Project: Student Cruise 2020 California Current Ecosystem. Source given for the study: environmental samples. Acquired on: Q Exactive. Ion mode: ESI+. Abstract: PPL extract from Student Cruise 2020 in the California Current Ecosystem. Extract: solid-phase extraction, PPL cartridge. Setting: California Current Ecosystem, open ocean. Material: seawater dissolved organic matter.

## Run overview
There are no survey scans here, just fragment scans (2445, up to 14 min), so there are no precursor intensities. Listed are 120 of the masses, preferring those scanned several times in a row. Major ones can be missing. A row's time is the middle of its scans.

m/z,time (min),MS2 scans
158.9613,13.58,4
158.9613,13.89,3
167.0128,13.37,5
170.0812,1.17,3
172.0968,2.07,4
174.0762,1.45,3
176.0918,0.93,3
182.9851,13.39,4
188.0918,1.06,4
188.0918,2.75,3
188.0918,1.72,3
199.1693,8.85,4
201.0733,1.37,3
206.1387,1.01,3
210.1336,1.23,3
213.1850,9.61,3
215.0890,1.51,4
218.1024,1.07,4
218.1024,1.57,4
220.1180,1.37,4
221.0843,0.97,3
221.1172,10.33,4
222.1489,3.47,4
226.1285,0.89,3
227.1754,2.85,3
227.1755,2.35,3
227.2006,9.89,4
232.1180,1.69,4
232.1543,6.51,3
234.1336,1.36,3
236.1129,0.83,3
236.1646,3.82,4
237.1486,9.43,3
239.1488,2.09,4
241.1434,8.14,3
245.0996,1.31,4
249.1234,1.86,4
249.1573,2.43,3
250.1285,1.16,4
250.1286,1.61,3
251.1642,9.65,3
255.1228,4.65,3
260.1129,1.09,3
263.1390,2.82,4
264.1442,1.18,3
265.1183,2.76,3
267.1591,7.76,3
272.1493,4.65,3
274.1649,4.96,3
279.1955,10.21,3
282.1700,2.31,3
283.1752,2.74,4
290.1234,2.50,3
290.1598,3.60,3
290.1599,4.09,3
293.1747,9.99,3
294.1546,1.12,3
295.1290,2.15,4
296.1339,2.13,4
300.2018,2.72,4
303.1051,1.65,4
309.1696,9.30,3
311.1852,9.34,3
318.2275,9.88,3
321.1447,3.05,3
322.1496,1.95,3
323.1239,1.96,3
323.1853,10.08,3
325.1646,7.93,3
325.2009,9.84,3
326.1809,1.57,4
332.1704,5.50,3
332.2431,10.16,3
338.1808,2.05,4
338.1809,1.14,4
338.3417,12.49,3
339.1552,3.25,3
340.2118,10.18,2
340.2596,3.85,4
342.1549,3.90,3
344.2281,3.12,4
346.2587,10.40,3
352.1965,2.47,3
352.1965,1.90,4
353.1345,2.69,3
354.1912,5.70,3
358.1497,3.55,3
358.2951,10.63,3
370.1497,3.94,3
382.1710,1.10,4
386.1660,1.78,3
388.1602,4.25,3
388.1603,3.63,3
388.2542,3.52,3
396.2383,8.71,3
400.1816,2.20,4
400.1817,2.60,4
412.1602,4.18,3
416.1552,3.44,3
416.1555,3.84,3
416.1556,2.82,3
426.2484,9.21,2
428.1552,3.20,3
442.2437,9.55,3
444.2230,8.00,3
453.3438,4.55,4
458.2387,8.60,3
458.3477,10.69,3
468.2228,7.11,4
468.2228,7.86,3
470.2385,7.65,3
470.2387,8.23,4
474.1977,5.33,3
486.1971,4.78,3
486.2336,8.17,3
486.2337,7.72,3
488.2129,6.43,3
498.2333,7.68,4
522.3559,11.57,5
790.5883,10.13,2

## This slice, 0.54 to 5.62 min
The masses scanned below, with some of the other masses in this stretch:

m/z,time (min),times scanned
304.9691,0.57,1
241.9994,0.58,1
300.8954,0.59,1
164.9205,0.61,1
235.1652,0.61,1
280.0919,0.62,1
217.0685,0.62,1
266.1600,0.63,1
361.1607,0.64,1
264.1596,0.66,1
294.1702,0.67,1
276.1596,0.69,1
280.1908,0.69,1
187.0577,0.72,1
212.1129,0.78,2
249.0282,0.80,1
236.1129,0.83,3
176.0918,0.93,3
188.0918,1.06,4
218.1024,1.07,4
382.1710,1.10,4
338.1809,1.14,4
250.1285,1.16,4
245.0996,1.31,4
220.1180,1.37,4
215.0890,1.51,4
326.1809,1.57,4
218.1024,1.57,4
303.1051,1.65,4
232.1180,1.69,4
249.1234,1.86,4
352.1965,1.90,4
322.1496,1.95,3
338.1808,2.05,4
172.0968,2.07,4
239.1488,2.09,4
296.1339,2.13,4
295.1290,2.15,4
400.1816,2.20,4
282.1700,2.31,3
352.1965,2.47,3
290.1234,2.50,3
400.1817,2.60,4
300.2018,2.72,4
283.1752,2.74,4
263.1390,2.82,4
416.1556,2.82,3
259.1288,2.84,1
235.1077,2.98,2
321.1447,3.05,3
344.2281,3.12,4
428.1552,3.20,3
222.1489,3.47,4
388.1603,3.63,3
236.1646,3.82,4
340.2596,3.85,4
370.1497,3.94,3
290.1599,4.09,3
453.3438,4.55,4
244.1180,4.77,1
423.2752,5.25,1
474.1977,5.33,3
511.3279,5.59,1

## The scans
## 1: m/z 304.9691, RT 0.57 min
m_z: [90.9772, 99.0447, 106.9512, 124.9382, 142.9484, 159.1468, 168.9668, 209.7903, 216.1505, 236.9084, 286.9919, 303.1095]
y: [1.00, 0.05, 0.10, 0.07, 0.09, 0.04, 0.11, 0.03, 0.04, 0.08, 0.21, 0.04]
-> Reads as inorganic or metal-containing ion. (p = 0.65)

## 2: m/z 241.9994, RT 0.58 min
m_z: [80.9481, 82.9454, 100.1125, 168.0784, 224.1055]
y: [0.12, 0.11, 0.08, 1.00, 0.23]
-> Reads as inorganic or metal-containing ion. This scan alone may not settle the call. (p = 0.78)

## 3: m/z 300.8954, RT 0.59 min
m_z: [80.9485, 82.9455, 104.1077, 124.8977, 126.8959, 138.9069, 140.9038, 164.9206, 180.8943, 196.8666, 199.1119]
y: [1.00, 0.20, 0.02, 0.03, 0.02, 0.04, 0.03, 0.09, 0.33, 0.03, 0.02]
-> Reads as inorganic or metal-containing ion. (p = 0.80)

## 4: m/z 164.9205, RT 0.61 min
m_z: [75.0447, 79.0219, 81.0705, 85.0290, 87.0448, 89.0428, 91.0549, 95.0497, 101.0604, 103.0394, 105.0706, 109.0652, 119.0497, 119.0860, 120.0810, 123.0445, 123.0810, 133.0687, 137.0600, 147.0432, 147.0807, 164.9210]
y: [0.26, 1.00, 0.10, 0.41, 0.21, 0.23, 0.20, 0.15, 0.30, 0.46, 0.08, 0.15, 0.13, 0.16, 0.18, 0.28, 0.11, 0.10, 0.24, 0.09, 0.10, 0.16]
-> No confident formula. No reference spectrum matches.

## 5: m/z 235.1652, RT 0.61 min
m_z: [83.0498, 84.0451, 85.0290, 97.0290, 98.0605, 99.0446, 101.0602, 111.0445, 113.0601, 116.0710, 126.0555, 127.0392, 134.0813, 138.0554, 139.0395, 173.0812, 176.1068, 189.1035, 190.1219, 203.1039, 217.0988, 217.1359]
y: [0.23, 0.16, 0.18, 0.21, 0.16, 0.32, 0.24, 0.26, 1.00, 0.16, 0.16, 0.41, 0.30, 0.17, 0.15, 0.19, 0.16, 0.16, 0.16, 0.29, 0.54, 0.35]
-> By mass alone: 134.0813 C5H12NO3+, 116.0710 C5H10NO2+, 101.0602 C5H9O2+. No confident formula. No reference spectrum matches.

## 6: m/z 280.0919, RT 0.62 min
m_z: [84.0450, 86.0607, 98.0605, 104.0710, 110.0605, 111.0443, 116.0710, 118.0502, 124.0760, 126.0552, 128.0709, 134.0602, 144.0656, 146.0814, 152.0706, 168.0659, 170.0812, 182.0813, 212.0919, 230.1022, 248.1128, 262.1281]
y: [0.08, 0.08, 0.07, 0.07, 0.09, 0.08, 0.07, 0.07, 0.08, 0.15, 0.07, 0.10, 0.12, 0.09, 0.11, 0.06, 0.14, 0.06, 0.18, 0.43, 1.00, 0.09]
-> Ion formula C8H20NNaO6P+; adduct and structure open. This scan alone may not settle the call.

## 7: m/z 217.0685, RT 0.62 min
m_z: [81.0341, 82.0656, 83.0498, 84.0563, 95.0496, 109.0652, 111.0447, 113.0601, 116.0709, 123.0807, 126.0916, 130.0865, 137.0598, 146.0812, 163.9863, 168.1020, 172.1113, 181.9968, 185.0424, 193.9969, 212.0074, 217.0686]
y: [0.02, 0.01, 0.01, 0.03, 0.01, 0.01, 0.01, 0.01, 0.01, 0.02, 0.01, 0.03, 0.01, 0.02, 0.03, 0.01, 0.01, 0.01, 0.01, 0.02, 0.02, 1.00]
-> Losses from the precursor: CH4O to 185.0424. By mass alone: 84.0563 C3H6N3+, 82.0656 C5H8N+, 81.0341 C5H5O+. No confident formula. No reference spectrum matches.

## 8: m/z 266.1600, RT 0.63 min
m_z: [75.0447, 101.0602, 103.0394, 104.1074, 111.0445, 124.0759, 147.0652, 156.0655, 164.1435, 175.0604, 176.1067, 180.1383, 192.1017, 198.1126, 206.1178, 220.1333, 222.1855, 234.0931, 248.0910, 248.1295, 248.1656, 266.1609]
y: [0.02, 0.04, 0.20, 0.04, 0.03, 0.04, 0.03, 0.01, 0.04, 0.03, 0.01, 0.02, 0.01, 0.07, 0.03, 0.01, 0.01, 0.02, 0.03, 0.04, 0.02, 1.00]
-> Tentative composition C11H24NO6+. This scan alone may not settle the call. (p = 0.81).
Peak formulas, by exact mass:
- 75.0447: C3H7O2+ (C8H17NO4 lost)
- 101.0602: C5H9O2+ (C6H15NO4 lost)
- 103.0394: C4H7O3+ (C7H17NO3 lost)
- 104.1074: C5H14NO+ (C6H10O5 lost)
- 111.0445: C6H7O2+
- 124.0759: C7H10NO+
- 147.0652: C6H11O4+ (C5H13NO2 lost)
- 176.1067: C11H14NO+
- 198.1126: C10H16NO3+
- 266.1609: C11H24NO6+ precursor

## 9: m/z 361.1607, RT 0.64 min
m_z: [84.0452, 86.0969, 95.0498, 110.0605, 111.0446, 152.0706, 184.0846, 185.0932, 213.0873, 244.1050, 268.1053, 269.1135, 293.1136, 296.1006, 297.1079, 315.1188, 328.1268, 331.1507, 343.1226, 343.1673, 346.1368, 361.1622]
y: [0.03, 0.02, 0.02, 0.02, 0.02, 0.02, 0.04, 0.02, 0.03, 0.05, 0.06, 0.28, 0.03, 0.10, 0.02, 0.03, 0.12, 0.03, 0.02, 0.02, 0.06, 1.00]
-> C15H25N2O8+; most likely C15H24N2O8 as [M+H]+. No structure assigned. (p = 0.83).
Peak formulas, by exact mass:
- 84.0452: C4H6NO+
- 86.0969: C5H12N+
- 95.0498: C6H7O+
- 110.0605: C6H8NO+
- 111.0446: C6H7O2+
- 152.0706: C8H10NO2+
- 184.0846: C8H12N2O3+•
- 185.0932: C8H13N2O3+ (C7H12O5 lost)
- 213.0873: C9H13N2O4+ (C6H12O4 lost)
- 268.1053: C12H16N2O5+•
- 269.1135: C12H17N2O5+ (C3H8O3 lost)
- 293.1136: C14H17N2O5+
- 296.1006: C13H16N2O6+•
- 315.1188: C13H19N2O7+ (C2H6O lost)
- 328.1268: C14H20N2O7+•
- 331.1507: C14H23N2O7+ (CH2O lost)
- 361.1622: C15H25N2O8+ precursor

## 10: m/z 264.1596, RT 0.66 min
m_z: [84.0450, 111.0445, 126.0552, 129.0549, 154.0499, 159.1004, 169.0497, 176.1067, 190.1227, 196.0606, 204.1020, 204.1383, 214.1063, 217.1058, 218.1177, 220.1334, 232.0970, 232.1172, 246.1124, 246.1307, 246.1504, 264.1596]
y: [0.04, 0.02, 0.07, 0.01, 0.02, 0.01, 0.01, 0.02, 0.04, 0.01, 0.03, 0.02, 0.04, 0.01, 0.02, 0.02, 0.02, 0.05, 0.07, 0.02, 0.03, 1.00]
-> Tentative composition C15H22NO3+. (p = 0.69).
Peak formulas, by exact mass:
- 84.0450: C4H6NO+ (C11H16O2 lost)
- 111.0445: C6H7O2+ (C9H15NO lost)
- 126.0552: C6H8NO2+ (C9H14O lost)
- 129.0549: C6H9O3+ (C9H13N lost)
- 154.0499: C7H8NO3+ (C8H14 lost)
- 176.1067: C11H14NO+ (C4H8O2 lost)
- 190.1227: C12H16NO+ (C3H6O2 lost)
- 204.1020: C12H14NO2+ (C3H8O lost)
- 204.1383: C13H18NO+ (C2H4O2 lost)
- 218.1177: C13H16NO2+ (C2H6O lost)
- 220.1334: C13H18NO2+ (C2H4O lost)
- 246.1504: C15H20NO2+ (H2O lost)
- 264.1596: C15H22NO3+ precursor

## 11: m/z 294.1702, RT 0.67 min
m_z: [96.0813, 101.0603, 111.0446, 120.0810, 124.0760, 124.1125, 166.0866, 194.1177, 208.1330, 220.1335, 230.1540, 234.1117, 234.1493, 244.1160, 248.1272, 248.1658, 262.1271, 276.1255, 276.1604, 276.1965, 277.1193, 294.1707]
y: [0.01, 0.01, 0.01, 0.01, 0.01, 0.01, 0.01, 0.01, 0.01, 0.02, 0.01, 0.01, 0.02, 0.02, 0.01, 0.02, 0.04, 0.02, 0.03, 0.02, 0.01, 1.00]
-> Tentative composition C16H24NO4+. (p = 0.54).
Peak formulas, by exact mass:
- 96.0813: C6H10N+ (C10H14O4 lost)
- 101.0603: C5H9O2+ (C11H15NO2 lost)
- 111.0446: C6H7O2+ (C10H17NO2 lost)
- 120.0810: C8H10N+ (C8H14O4 lost)
- 124.0760: C7H10NO+ (C9H14O3 lost)
- 124.1125: C8H14N+ (C8H10O4 lost)
- 166.0866: C9H12NO2+ (C7H12O2 lost)
- 194.1177: C11H16NO2+ (C5H8O2 lost)
- 208.1330: C12H18NO2+ (C4H6O2 lost)
- 220.1335: C13H18NO2+ (C3H6O2 lost)
- 230.1540: C15H20NO+ (CH2O2 + H2O lost)
- 234.1493: C14H20NO2+ (C2H4O2 lost)
- 248.1658: C15H22NO2+ (CH2O2 lost)
- 276.1604: C16H22NO3+ (H2O lost)
- 294.1707: C16H24NO4+ precursor

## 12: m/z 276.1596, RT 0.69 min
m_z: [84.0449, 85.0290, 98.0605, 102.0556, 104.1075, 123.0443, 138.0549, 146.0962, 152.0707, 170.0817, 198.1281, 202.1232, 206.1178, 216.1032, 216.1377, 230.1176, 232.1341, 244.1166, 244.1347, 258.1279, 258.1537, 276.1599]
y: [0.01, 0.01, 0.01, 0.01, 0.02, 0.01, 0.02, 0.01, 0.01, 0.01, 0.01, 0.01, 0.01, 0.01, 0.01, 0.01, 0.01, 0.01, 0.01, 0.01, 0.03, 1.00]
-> Ion formula C16H22NO3+; adduct and structure open. (p = 0.98).
Peak formulas, by exact mass:
- 84.0449: C4H6NO+ (C12H16O2 lost)
- 85.0290: C4H5O2+ (C12H17NO lost)
- 98.0605: C5H8NO+ (C11H14O2 lost)
- 102.0556: C4H8NO2+ (C12H14O lost)
- 104.1075: C5H14NO+ (C11H8O2 lost)
- 123.0443: C7H7O2+ (C9H15NO lost)
- 138.0549: C7H8NO2+ (C9H14O lost)
- 146.0962: C10H12N+ (C6H10O3 lost)
- 152.0707: C8H10NO2+ (C8H12O lost)
- 170.0817: C8H12NO3+ (C8H10 lost)
- 198.1281: C14H16N+ (C2H6O3 lost)
- 202.1232: C13H16NO+ (C3H6O2 lost)
- 206.1178: C12H16NO2+ (C4H6O lost)
- 216.1032: C13H14NO2+ (C3H8O lost)
- 230.1176: C14H16NO2+ (C2H6O lost)
- 232.1341: C14H18NO2+ (C2H4O lost)
- 244.1347: C15H18NO2+ (CH4O lost)
- 276.1599: C16H22NO3+ precursor

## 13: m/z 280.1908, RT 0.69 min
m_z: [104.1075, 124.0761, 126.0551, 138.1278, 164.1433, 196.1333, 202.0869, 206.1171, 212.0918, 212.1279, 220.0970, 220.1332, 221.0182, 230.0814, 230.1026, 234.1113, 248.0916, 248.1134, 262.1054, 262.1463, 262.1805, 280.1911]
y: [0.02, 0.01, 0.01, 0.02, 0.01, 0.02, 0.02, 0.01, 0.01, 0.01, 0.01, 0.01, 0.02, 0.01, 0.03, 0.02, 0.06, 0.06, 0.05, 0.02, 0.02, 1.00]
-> Tentative composition C16H26NO3+. This scan alone may not settle the call.

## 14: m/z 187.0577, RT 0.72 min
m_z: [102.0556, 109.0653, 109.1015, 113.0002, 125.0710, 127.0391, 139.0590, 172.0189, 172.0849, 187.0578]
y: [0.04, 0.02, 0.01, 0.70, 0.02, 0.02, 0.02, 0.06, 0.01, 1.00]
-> Tentative composition C6H12NaO5+.

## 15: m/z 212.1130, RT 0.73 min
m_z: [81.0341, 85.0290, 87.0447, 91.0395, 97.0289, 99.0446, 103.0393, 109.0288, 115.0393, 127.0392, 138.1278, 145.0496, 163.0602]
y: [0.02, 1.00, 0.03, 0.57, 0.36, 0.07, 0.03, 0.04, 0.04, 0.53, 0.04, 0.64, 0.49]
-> [M+NH4]+ of C7H14O6; a weak lead is Methyl beta-galactoside, COC1OC(CO)C(O)C(O)C1O or something close to it. (p = 0.51). Likely class: Organooxygen compounds.
Peak formulas, by exact mass:
- 85.0290: C4H5O2+
- 91.0395: C3H7O3+ (C4H11NO3 lost)
- 97.0289: C5H5O2+
- 99.0446: C5H7O2+
- 109.0288: C6H5O2+
- 127.0392: C6H7O3+
- 145.0496: C6H9O4+
- 163.0602: C6H11O5+

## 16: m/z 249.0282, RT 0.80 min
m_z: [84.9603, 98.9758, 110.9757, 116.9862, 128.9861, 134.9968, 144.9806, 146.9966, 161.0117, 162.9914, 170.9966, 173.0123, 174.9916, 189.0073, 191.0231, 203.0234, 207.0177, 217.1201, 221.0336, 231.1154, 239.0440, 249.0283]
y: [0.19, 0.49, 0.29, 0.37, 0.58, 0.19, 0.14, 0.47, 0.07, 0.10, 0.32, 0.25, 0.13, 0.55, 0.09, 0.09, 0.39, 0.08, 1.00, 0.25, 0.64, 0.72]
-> Likely calcium adduct ion: CaC7H13O7+. (p = 0.84)

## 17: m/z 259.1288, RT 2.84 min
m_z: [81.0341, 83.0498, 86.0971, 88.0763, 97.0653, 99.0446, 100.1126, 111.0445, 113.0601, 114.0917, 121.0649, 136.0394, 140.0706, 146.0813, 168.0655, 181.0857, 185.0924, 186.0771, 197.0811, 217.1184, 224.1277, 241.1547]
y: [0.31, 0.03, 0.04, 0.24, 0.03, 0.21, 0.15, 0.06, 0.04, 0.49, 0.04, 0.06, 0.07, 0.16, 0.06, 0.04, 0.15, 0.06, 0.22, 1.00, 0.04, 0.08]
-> C11H19N2O5+; most likely C11H18N2O5 as [M+H]+. No structure assigned. (p = 0.85).
Peak formulas, by exact mass:
- 81.0341: C5H5O+ (C6H14N2O4 lost)
- 86.0971: C5H12N+ (C6H7NO5 lost)
- 88.0763: C4H10NO+ (C7H9NO4 lost)
- 99.0446: C5H7O2+ (C6H12N2O3 lost)
- 100.1126: C6H14N+ (C5H5NO5 lost)
- 111.0445: C6H7O2+ (C5H12N2O3 lost)
- 114.0917: C6H12NO+ (C5H7NO4 lost)
- 136.0394: C7H6NO2+
- 140.0706: C7H10NO2+ (C4H9NO3 lost)
- 146.0813: C6H12NO3+ (C5H7NO2 lost)
- 168.0655: C8H10NO3+ (C3H9NO2 lost)
- 181.0857: C10H13O3+ (CH6N2O2 lost)
- 185.0924: C8H13N2O3+ (C3H6O2 lost)
- 186.0771: C8H12NO4+ (C3H7NO lost)
- 197.0811: C10H13O4+ (CH6N2O lost)
- 217.1184: C9H17N2O4+ (C2H2O lost)

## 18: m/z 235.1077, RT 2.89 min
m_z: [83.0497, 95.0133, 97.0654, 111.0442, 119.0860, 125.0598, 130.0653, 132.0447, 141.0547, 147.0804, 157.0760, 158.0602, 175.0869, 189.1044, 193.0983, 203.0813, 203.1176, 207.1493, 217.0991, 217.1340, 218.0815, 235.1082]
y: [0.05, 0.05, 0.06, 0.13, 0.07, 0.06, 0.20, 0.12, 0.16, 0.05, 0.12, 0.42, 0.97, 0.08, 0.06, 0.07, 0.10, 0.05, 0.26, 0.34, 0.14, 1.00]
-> C12H15N2O3+; most likely C12H14N2O3 as [M+H]+. No structure assigned. (p = 0.71).
Peak formulas, by exact mass:
- 83.0497: C5H7O+ (C7H8N2O2 lost)
- 95.0133: C5H3O2+ (C7H12N2O lost)
- 97.0654: C6H9O+ (C6H6N2O2 lost)
- 111.0442: C6H7O2+ (C6H8N2O lost)
- 119.0860: C9H11+ (C3H4N2O3 lost)
- 125.0598: C7H9O2+ (C5H6N2O lost)
- 130.0653: C9H8N+ (C3H7NO3 lost)
- 132.0447: C8H6NO+ (C4H9NO2 lost)
- 141.0547: C7H9O3+ (C5H6N2 lost)
- 147.0804: C10H11O+ (C2H4N2O2 lost)
- 157.0760: C10H9N2+ (C2H6O3 lost)
- 158.0602: C10H8NO+ (C2H7NO2 lost)
- 175.0869: C10H11N2O+ (C2H4O2 lost)
- 193.0983: C10H13N2O2+ (C2H2O lost)
- 203.0813: C11H11N2O2+ (CH4O lost)
- 218.0815: C12H12NO3+ (NH3 lost)
- 235.1082: C12H15N2O3+ precursor

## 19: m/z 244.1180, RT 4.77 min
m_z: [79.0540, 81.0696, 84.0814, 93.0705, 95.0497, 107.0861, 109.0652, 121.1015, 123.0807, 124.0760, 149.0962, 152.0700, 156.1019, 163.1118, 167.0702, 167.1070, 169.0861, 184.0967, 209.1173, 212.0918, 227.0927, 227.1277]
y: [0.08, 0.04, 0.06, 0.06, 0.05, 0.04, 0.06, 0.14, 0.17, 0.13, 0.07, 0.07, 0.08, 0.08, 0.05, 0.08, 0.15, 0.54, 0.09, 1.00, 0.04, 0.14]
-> C11H18NO5+; most likely C11H17NO5 as [M+H]+. No structure assigned. (p = 0.85).
Peak formulas, by exact mass:
- 79.0540: C6H7+ (C5H11NO5 lost)
- 81.0696: C6H9+ (C5H9NO5 lost)
- 84.0814: C5H10N+ (C6H8O5 lost)
- 93.0705: C7H9+ (C4H9NO5 lost)
- 95.0497: C6H7O+ (C5H11NO4 lost)
- 107.0861: C8H11+ (C3H7NO5 lost)
- 109.0652: C7H9O+ (C4H9NO4 lost)
- 121.1015: C9H13+ (C2H5NO5 lost)
- 123.0807: C8H11O+ (C3H7NO4 lost)
- 124.0760: C7H10NO+ (C4H8O4 lost)
- 149.0962: C10H13O+ (CH5NO4 lost)
- 156.1019: C8H14NO2+ (C3H4O3 lost)
- 167.0702: C9H11O3+ (C2H7NO2 lost)
- 167.1070: C10H15O2+ (CH3NO3 lost)
- 169.0861: C9H13O3+ (C2H5NO2 lost)
- 184.0967: C9H14NO3+ (C2H4O2 lost)
- 212.0918: C10H14NO4+ (CH4O lost)
- 227.0927: C11H15O5+ (NH3 lost)

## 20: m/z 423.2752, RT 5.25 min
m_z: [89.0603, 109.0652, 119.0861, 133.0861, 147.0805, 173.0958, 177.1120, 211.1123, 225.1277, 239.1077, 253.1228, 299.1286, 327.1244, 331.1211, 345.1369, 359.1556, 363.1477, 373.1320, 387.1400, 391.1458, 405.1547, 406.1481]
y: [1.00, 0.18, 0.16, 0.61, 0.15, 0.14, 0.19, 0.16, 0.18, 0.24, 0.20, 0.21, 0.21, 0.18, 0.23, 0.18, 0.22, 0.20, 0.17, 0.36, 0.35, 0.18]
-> By mass alone: 147.0805 C10H11O+, 133.0861 C6H13O3+, 119.0861 C9H11+, 109.0652 C7H9O+, 89.0603 C4H9O2+. Often a marker: 133.0861 (polyethylene glycol unit), 89.0603 (polyethylene glycol unit); isomers are possible. No confident formula. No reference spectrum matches.

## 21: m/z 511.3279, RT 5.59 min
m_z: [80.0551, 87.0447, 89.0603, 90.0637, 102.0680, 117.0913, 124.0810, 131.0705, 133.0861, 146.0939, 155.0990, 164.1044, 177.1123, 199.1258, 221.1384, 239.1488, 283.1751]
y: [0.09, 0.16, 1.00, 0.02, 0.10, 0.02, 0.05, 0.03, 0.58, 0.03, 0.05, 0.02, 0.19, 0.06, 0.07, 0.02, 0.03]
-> By mass alone: 133.0861 C6H13O3+, 89.0603 C4H9O2+, 87.0447 C4H7O2+. Often a marker: 133.0861 (polyethylene glycol unit), 89.0603 (polyethylene glycol unit); isomers are possible. Ranked ion formulas (unconfirmed): C28H47O8+, score 0.10. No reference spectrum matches.

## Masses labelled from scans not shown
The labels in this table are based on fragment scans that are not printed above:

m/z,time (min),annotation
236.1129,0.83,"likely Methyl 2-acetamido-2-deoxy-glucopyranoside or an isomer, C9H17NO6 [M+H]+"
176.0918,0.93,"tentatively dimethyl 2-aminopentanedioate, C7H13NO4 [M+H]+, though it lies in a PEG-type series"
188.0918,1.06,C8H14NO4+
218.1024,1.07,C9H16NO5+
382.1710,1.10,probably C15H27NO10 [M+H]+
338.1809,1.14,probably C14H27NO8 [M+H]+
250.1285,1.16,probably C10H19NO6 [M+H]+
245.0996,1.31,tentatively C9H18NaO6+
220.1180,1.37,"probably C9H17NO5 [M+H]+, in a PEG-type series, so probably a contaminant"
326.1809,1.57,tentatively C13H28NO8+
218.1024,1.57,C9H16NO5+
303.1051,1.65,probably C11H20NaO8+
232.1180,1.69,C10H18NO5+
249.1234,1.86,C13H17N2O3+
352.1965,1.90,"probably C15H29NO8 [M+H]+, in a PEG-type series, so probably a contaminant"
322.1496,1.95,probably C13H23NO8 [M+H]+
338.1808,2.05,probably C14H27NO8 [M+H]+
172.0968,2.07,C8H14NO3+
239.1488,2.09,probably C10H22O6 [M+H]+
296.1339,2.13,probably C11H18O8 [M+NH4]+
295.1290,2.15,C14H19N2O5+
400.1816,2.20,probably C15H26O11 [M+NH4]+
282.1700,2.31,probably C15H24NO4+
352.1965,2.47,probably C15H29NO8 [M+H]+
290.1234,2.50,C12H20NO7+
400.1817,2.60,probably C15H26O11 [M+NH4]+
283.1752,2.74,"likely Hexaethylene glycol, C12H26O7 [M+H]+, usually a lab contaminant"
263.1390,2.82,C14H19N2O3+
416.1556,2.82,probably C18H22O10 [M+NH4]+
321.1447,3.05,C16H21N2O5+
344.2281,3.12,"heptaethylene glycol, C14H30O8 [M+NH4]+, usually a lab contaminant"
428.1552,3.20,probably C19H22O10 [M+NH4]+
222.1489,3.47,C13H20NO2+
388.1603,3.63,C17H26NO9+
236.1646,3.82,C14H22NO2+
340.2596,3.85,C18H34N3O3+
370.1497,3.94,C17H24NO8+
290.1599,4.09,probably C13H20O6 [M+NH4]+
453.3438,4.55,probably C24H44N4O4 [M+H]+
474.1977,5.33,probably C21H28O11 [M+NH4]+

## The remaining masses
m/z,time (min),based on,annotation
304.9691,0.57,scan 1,probably an inorganic or metal-containing ion
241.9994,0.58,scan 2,probably an inorganic or metal-containing ion
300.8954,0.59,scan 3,probably an inorganic or metal-containing ion
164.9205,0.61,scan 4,unknown
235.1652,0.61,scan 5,unknown
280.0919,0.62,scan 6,probably C8H20NNaO6P+
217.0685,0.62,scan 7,unknown
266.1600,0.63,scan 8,tentatively C11H24NO6+
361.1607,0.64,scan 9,probably C15H24N2O8 [M+H]+
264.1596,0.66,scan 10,tentatively C15H22NO3+
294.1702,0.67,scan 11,tentatively C16H24NO4+
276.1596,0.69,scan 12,C16H22NO3+
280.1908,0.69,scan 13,tentatively C16H26NO3+
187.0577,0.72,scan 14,tentatively C6H12NaO5+
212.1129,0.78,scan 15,"tentatively Methyl beta-galactoside or an isomer, C7H14O6 [M+NH4]+"
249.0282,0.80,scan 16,probably a calcium adduct ion
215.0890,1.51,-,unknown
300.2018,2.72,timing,"probably [M+NH4]+ of the molecule that gives 283.1752 (likely Hexaethylene glycol), usually a lab contaminant"
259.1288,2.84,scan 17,probably C11H18N2O5 [M+H]+
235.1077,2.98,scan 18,probably C12H14N2O3 [M+H]+
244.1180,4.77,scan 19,probably C11H17NO5 [M+H]+
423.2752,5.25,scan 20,unknown
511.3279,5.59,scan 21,unknown

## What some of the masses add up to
- At 2.74 min, 2 masses probably come from one molecule, likely Hexaethylene glycol (C12H26O7), usually a lab contaminant: 283.1752 [M+H]+ and 300.2018 [M+NH4]+.